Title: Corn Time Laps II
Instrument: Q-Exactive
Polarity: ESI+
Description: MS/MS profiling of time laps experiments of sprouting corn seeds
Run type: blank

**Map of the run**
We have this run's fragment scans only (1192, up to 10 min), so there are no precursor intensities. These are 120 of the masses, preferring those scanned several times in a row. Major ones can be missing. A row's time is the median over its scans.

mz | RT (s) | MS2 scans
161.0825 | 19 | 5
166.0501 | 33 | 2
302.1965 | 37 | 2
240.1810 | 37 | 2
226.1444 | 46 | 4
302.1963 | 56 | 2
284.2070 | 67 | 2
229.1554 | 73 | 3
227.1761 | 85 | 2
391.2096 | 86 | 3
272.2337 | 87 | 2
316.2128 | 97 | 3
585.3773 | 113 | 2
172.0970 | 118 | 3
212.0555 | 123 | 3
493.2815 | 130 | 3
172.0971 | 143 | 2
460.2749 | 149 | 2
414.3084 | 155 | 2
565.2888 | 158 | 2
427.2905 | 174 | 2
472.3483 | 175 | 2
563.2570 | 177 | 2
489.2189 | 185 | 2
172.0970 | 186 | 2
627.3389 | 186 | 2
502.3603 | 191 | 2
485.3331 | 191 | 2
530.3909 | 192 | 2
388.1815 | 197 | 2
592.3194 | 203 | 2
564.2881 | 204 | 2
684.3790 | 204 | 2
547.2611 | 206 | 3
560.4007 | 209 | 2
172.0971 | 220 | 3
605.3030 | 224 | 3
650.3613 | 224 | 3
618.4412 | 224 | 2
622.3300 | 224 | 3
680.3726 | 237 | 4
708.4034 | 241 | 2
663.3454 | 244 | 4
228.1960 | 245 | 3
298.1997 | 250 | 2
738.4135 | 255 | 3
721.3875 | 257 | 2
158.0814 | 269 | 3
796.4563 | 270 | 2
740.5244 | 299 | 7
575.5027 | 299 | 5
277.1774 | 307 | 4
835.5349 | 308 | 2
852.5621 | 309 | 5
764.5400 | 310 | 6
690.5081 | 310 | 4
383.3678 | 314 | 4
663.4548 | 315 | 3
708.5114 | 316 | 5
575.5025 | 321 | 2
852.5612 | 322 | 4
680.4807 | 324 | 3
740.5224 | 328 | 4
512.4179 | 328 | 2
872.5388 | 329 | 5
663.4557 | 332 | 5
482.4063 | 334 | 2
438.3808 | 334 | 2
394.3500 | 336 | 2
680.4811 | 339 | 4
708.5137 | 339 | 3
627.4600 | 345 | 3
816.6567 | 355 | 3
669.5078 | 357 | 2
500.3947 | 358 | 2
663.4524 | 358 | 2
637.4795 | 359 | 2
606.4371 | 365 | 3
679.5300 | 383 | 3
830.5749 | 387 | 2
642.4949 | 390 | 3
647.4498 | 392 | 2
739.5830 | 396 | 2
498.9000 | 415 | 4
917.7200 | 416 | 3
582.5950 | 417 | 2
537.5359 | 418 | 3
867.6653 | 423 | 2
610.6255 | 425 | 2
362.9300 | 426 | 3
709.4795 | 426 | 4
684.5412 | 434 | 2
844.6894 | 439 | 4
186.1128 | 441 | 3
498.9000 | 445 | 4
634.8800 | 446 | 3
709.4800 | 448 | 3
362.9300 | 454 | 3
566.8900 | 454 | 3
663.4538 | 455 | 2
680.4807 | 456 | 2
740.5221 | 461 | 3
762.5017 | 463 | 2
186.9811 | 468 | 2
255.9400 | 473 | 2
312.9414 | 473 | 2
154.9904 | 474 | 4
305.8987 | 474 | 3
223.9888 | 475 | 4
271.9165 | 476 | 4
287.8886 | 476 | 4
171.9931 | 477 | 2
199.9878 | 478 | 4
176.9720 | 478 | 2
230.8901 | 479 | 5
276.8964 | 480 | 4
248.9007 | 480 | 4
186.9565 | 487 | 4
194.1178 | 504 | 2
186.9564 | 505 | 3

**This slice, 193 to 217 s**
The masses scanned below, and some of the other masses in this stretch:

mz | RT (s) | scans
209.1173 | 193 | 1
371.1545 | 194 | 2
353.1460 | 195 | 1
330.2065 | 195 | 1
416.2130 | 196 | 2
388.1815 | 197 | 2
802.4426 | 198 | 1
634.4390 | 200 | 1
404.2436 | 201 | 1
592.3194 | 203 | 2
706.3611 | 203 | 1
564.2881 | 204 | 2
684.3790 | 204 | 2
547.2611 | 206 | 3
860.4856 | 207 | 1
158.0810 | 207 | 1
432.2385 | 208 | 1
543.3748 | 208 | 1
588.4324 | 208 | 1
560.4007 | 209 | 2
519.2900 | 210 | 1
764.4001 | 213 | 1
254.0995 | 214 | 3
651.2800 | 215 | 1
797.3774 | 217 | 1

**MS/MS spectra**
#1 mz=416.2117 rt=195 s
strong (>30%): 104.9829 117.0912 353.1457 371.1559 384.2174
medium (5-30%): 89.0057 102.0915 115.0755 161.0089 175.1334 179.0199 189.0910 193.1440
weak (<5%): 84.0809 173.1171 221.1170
Formula candidates: C16H34NO11+ 0.31.

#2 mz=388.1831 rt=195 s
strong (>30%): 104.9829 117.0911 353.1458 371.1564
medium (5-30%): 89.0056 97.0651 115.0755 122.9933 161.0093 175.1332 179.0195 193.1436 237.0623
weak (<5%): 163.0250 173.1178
Ion C15H34NO6S2+, likely [M+NH4]+ of C15H30O6S2; structure open. Estimated probability 0.90.
Peak assignments: m/z 371.1564 C15H31O6S2+ loss of NH3; m/z 353.1458 C15H29O5S2+ loss of H2O + NH3; m/z 193.1436 C9H21O4+; m/z 179.0195 C6H11O2S2+; m/z 175.1332 C9H19O3+; m/z 173.1178 C9H17O3+; m/z 163.0250 C6H11OS2+; m/z 161.0093 C6H9OS2+; m/z 117.0911 C6H13O2+; m/z 115.0755 C6H11O2+; m/z 97.0651 C6H9O+; m/z 89.0056 C3H5OS+

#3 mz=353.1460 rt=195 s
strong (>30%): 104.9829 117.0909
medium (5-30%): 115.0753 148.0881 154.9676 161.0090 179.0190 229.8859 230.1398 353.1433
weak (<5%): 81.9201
Elutes with scan 2, and together they fit one molecule, C15H30O6S2, as [M+NH4]+ there and [M+H-H2O]+ here. So this ion is probably C15H29O5S2+.
Peak assignments: m/z 353.1433 precursor; m/z 179.0190 C6H11O2S2+; m/z 161.0090 C6H9OS2+; m/z 117.0909 C6H13O2+; m/z 115.0753 C6H11O2+

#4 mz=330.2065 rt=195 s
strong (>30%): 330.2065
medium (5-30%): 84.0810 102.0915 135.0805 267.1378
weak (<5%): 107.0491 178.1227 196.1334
Tentatively CN(C)CC(O)COc1ccc(C(C)(C)c2ccc(O)cc2)cc1 or a related isomer (C20H27NO3, [M+H]+). Estimated probability 0.51. Class: Benzene and substituted derivatives.
Ranked candidates for C20H27NO3 [M+H]+: 19% CN(C)CC(O)COc1ccc(C(C)(C)c2ccc(O)cc2)cc1; 7% CCNCC(O)COc1ccc(C(C)(C)c2ccc(O)cc2)cc1 (in silico); 74% other
Peak assignments: m/z 330.2065 precursor; m/z 267.1378 C18H19O2+; m/z 196.1334 C11H18NO2+; m/z 178.1227 C11H16NO+; m/z 135.0805 C9H11O+; m/z 107.0491 C7H7O+; m/z 102.0915 C5H12NO+; m/z 84.0810 C5H10N+

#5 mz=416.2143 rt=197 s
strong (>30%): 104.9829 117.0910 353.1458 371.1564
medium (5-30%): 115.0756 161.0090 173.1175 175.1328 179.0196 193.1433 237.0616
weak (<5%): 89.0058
Precursor loses C2H7N to 371.1564. Formula candidates: C16H34NO11+ 0.21.

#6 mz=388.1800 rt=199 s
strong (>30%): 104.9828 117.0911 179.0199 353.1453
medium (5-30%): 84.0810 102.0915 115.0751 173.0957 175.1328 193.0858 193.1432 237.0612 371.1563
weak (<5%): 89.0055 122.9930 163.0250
The ion is C15H34NO6S2+. Estimated probability 0.93.
Peak assignments: m/z 371.1563 C15H31O6S2+ loss of NH3; m/z 353.1453 C15H29O5S2+ loss of H2O + NH3; m/z 193.1432 C9H21O4+; m/z 193.0858 C11H13O3+; m/z 179.0199 C6H11O2S2+; m/z 175.1328 C9H19O3+; m/z 173.0957 C12H13O+; m/z 163.0250 C6H11OS2+; m/z 117.0911 C6H13O2+; m/z 115.0751 C6H11O2+

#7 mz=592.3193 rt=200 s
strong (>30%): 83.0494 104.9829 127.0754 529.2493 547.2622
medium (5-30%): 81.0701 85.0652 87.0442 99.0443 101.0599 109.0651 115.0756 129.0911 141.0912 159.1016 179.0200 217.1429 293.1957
Precursor loses C2H7N to 547.2622. Fragments with one fitting formula: 109.0651 C7H9O+, 99.0443 C5H7O2+, 87.0442 C4H7O2+, 85.0652 C5H9O+, 81.0701 C6H9+.

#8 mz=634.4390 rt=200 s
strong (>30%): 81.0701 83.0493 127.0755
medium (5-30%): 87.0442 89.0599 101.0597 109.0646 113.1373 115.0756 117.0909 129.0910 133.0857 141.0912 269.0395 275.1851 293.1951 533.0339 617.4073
Ion formula probably C29H64NO13+. Estimated probability 0.81.
Peak assignments: m/z 617.4073 C29H61O13+ loss of NH3; m/z 293.1951 C14H29O6+; m/z 275.1851 C14H27O5+; m/z 141.0912 C8H13O2+; m/z 133.0857 C6H13O3+; m/z 129.0910 C7H13O2+; m/z 127.0755 C7H11O2+; m/z 117.0909 C6H13O2+; m/z 115.0756 C6H11O2+; m/z 109.0646 C7H9O+; m/z 101.0597 C5H9O2+; m/z 89.0599 C4H9O2+; m/z 87.0442 C4H7O2+; m/z 83.0493 C5H7O+; m/z 81.0701 C6H9+

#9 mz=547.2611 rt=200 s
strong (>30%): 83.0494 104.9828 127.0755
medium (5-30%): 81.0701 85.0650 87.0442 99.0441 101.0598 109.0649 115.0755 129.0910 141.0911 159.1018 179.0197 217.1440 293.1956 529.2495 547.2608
Formula candidates: C22H43O15+ 0.74; C23H39N4O11+ 0.10. Top candidate: [M+H]+ of C22H42O15. Assuming C22H43O15+: fragment formulas: 529.2495 C22H41O14+, 293.1956 C14H29O6+, 217.1440 C11H21O4+, 179.0197 C5H7O7+, 159.1018 C8H15O3+, 141.0911 C8H13O2+, 129.0910 C7H13O2+, 127.0755 C7H11O2+, 115.0755 C6H11O2+, 109.0649 C7H9O+, 104.9828 C2HO5+, 101.0598 C5H9O2+, 99.0441 C5H7O2+, 87.0442 C4H7O2+, 85.0650 C5H9O+, 83.0494 C5H7O+, 81.0701 C6H9+.

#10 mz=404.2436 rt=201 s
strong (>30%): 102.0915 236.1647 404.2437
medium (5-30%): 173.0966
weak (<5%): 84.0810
Ion C23H34NO5+, likely [M+H]+ of C23H33NO5; structure open. Estimated probability 1.00.
Ranked candidates for C23H33NO5 [M+H]+: 14% CN(C)CC(O)COc1ccc(C(C)(C)c2ccc(OCC(O)CO)cc2)cc1 (in silico); 7% CCNCC(O)COc1ccc(C(C)(C)c2ccc(OCC(O)CO)cc2)cc1 (in silico); 79% other
Peak assignments: m/z 404.2437 precursor; m/z 236.1647 C14H22NO2+; m/z 173.0966 C12H13O+; m/z 102.0915 C5H12NO+; m/z 84.0810 C5H10N+

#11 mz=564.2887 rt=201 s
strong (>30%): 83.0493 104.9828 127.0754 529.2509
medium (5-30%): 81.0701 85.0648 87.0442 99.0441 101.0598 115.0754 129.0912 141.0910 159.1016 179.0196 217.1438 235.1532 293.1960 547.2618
Precursor loses NH3 to 547.2618, H2O + NH3 to 529.2509. Fragments with one fitting formula: 87.0442 C4H7O2+, 81.0701 C6H9+. Formula candidates: C26H43N3NaO9+ 0.20.

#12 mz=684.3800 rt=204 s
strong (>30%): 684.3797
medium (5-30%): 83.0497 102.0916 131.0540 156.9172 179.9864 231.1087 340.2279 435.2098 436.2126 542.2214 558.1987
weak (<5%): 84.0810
Fragments with one fitting formula: 102.0916 C5H12NO+, 84.0810 C5H10N+, 83.0497 C5H7O+.

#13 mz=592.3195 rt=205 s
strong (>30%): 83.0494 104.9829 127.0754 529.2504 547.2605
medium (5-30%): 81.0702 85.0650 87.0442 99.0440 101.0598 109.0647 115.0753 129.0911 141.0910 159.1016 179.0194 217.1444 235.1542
Precursor loses C2H7N to 547.2605. Fragments with one fitting formula: 87.0442 C4H7O2+, 81.0702 C6H9+.

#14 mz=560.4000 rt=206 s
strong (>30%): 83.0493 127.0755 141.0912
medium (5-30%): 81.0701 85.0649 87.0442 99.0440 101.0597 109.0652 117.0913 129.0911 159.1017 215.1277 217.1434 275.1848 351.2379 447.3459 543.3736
Ion C26H58NO11+, likely [M+NH4]+ of C26H54O11; structure open. Estimated probability 0.96.
Peak assignments: m/z 543.3736 C26H55O11+ loss of NH3; m/z 275.1848 C14H27O5+; m/z 217.1434 C11H21O4+; m/z 215.1277 C11H19O4+; m/z 159.1017 C8H15O3+; m/z 141.0912 C8H13O2+; m/z 129.0911 C7H13O2+; m/z 127.0755 C7H11O2+; m/z 117.0913 C6H13O2+; m/z 109.0652 C7H9O+; m/z 101.0597 C5H9O2+; m/z 99.0440 C5H7O2+; m/z 87.0442 C4H7O2+; m/z 85.0649 C5H9O+; m/z 83.0493 C5H7O+; m/z 81.0701 C6H9+

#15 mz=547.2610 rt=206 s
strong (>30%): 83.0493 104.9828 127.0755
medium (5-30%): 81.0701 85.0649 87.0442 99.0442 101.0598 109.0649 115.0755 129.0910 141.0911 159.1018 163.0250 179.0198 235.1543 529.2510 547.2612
Precursor loses H2O to 529.2510. Formula candidates: C22H43O15+ 0.79; C23H39N4O11+ 0.10. Top candidate: [M+H]+ of C22H42O15. Assuming C22H43O15+: assigned product ions: 529.2510 C22H41O14+, 235.1543 C11H23O5+, 179.0198 C5H7O7+, 159.1018 C8H15O3+, 141.0911 C8H13O2+, 129.0910 C7H13O2+, 127.0755 C7H11O2+, 115.0755 C6H11O2+, 109.0649 C7H9O+, 104.9828 C2HO5+, 101.0598 C5H9O2+, 99.0442 C5H7O2+, 87.0442 C4H7O2+, 85.0649 C5H9O+, 83.0493 C5H7O+, 81.0701 C6H9+.

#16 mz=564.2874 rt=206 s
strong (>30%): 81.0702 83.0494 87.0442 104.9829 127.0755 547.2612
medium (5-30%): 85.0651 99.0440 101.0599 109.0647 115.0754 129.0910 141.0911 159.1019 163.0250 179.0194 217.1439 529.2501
Precursor loses NH3 to 547.2612, H2O + NH3 to 529.2501. Fragments with one fitting formula: 159.1019 C8H15O3+, 87.0442 C4H7O2+, 85.0651 C5H9O+, 81.0702 C6H9+. Formula candidates: C22H46NO15+ 0.34; C26H43N3NaO9+ 0.11.

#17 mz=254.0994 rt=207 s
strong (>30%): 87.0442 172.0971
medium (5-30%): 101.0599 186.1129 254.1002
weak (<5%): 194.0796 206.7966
Tentatively 2-[acetyl(2-acetyloxyethyl)amino]ethyl acetate, CC(=O)OCCN(CCOC(C)=O)C(C)=O (C10H17NO5, [M+Na]+). Estimated probability 0.65. Class: Carboxylic acids and derivatives.
Ranked candidates for C10H17NO5 [M+Na]+: 65% 2-[acetyl(2-acetyloxyethyl)amino]ethyl acetate, CC(=O)OCCN(CCOC(C)=O)C(C)=O; 35% other
Peak assignments: m/z 254.1002 precursor; m/z 186.1129 C9H16NO3+ loss of CHNaO2; m/z 172.0971 C8H14NO3+ loss of C2H3NaO2; m/z 101.0599 C5H9O2+; m/z 87.0442 C4H7O2+

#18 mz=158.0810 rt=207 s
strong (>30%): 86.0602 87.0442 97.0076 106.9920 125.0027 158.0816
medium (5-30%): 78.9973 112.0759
Ion formula probably C7H12NO3+.

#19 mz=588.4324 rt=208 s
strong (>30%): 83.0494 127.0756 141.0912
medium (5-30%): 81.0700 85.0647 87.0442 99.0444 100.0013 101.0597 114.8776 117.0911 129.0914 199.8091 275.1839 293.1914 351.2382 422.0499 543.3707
Fragments with one fitting formula: 129.0914 C7H13O2+, 99.0444 C5H7O2+, 87.0442 C4H7O2+, 83.0494 C5H7O+, 81.0700 C6H9+.

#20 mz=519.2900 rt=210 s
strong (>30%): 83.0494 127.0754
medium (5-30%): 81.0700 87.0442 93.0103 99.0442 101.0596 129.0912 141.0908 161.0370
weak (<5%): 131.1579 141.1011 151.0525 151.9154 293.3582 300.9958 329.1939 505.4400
Fragments with one fitting formula: 87.0442 C4H7O2+, 83.0494 C5H7O+, 81.0700 C6H9+.

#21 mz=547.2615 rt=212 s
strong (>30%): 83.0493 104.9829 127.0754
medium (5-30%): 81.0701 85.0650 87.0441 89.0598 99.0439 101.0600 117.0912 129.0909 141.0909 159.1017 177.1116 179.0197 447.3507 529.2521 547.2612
Precursor loses H2O to 529.2521. Formula candidates: C22H43O15+ 0.66; C23H39N4O11+ 0.09. Top candidate: [M+H]+ of C22H42O15. Assuming C22H43O15+: assigned ions: 529.2521 C22H41O14+, 179.0197 C5H7O7+, 177.1116 C8H17O4+, 159.1017 C8H15O3+, 141.0909 C8H13O2+, 129.0909 C7H13O2+, 127.0754 C7H11O2+, 117.0912 C6H13O2+, 104.9829 C2HO5+, 101.0600 C5H9O2+, 99.0439 C5H7O2+, 89.0598 C4H9O2+, 87.0441 C4H7O2+, 85.0650 C5H9O+, 83.0493 C5H7O+, 81.0701 C6H9+.

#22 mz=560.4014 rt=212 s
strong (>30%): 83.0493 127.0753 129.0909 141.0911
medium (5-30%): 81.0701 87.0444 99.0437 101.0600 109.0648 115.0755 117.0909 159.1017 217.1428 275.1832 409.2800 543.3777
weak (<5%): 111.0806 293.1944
Ion C26H58NO11+, likely [M+NH4]+ of C26H54O11; structure open. Estimated probability 0.94.
Peak assignments: m/z 543.3777 C26H55O11+ loss of NH3; m/z 293.1944 C14H29O6+; m/z 217.1428 C11H21O4+; m/z 159.1017 C8H15O3+; m/z 141.0911 C8H13O2+; m/z 129.0909 C7H13O2+; m/z 127.0753 C7H11O2+; m/z 117.0909 C6H13O2+; m/z 115.0755 C6H11O2+; m/z 111.0806 C7H11O+; m/z 109.0648 C7H9O+; m/z 101.0600 C5H9O2+; m/z 99.0437 C5H7O2+; m/z 87.0444 C4H7O2+; m/z 83.0493 C5H7O+; m/z 81.0701 C6H9+

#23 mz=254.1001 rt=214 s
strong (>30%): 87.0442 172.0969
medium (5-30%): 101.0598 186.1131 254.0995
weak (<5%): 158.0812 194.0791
Tentatively 2-[acetyl(2-acetyloxyethyl)amino]ethyl acetate, CC(=O)OCCN(CCOC(C)=O)C(C)=O (C10H17NO5, [M+Na]+). Estimated probability 0.65. Class: Carboxylic acids and derivatives.
Ranked candidates for C10H17NO5 [M+Na]+: 65% 2-[acetyl(2-acetyloxyethyl)amino]ethyl acetate, CC(=O)OCCN(CCOC(C)=O)C(C)=O; 35% other
Peak assignments: m/z 254.0995 precursor; m/z 194.0791 C8H13NNaO3+ loss of C2H4O2; m/z 186.1131 C9H16NO3+ loss of CHNaO2; m/z 172.0969 C8H14NO3+ loss of C2H3NaO2; m/z 101.0598 C5H9O2+; m/z 87.0442 C4H7O2+

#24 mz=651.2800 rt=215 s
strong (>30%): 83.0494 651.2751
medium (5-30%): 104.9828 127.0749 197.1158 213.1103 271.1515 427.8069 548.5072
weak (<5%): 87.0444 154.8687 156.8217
Ion formula probably C35H41N2O10+. What was isolated is the M+2 isotope of that ion. Estimated probability 0.59.

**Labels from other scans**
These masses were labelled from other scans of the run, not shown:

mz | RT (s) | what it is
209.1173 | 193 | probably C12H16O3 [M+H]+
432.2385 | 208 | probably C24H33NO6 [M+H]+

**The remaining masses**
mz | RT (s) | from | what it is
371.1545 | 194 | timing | probably [M+H]+ of the molecule that gives 388.1815 (C15H30O6S2)
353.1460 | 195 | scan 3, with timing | probably [M+H-H2O]+ of the molecule that gives 388.1815 (C15H30O6S2)
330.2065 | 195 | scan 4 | tentatively CN(C)CC(O)COc1ccc(C(C)(C)c2ccc(O)cc2)cc1 or an isomer, C20H27NO3 [M+H]+, usually a lab contaminant
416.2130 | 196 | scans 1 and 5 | unknown
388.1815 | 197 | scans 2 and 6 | probably C15H30O6S2 [M+NH4]+
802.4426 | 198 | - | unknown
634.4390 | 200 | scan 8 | tentatively C29H64NO13+
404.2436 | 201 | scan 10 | probably C23H33NO5 [M+H]+
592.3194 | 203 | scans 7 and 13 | unknown
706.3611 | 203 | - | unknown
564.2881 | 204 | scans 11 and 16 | unknown
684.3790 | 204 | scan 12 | unknown
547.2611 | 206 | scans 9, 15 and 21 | unknown
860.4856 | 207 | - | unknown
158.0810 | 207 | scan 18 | tentatively C7H12NO3+
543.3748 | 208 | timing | probably [M+H]+ of the molecule that gives 560.4007 (C26H54O11)
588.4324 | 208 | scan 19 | unknown
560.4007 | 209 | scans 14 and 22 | probably C26H54O11 [M+NH4]+
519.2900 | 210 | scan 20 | unknown
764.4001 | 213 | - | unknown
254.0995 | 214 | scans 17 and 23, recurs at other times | tentatively 2-[acetyl(2-acetyloxyethyl)amino]ethyl acetate, C10H17NO5 [M+Na]+, usually a lab contaminant (perhaps background, or a peak's tail)
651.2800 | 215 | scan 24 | perhaps an isotope peak of C35H41N2O10+
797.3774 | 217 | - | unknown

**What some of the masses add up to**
- At 197 s, 3 masses probably come from one molecule, C15H30O6S2: 388.1815 [M+NH4]+, 371.1545 [M+H]+ and 353.1460 [M+H-H2O]+.
- At 209 s, 2 masses probably come from one molecule, C26H54O11: 560.4007 [M+NH4]+ and 543.3748 [M+H]+.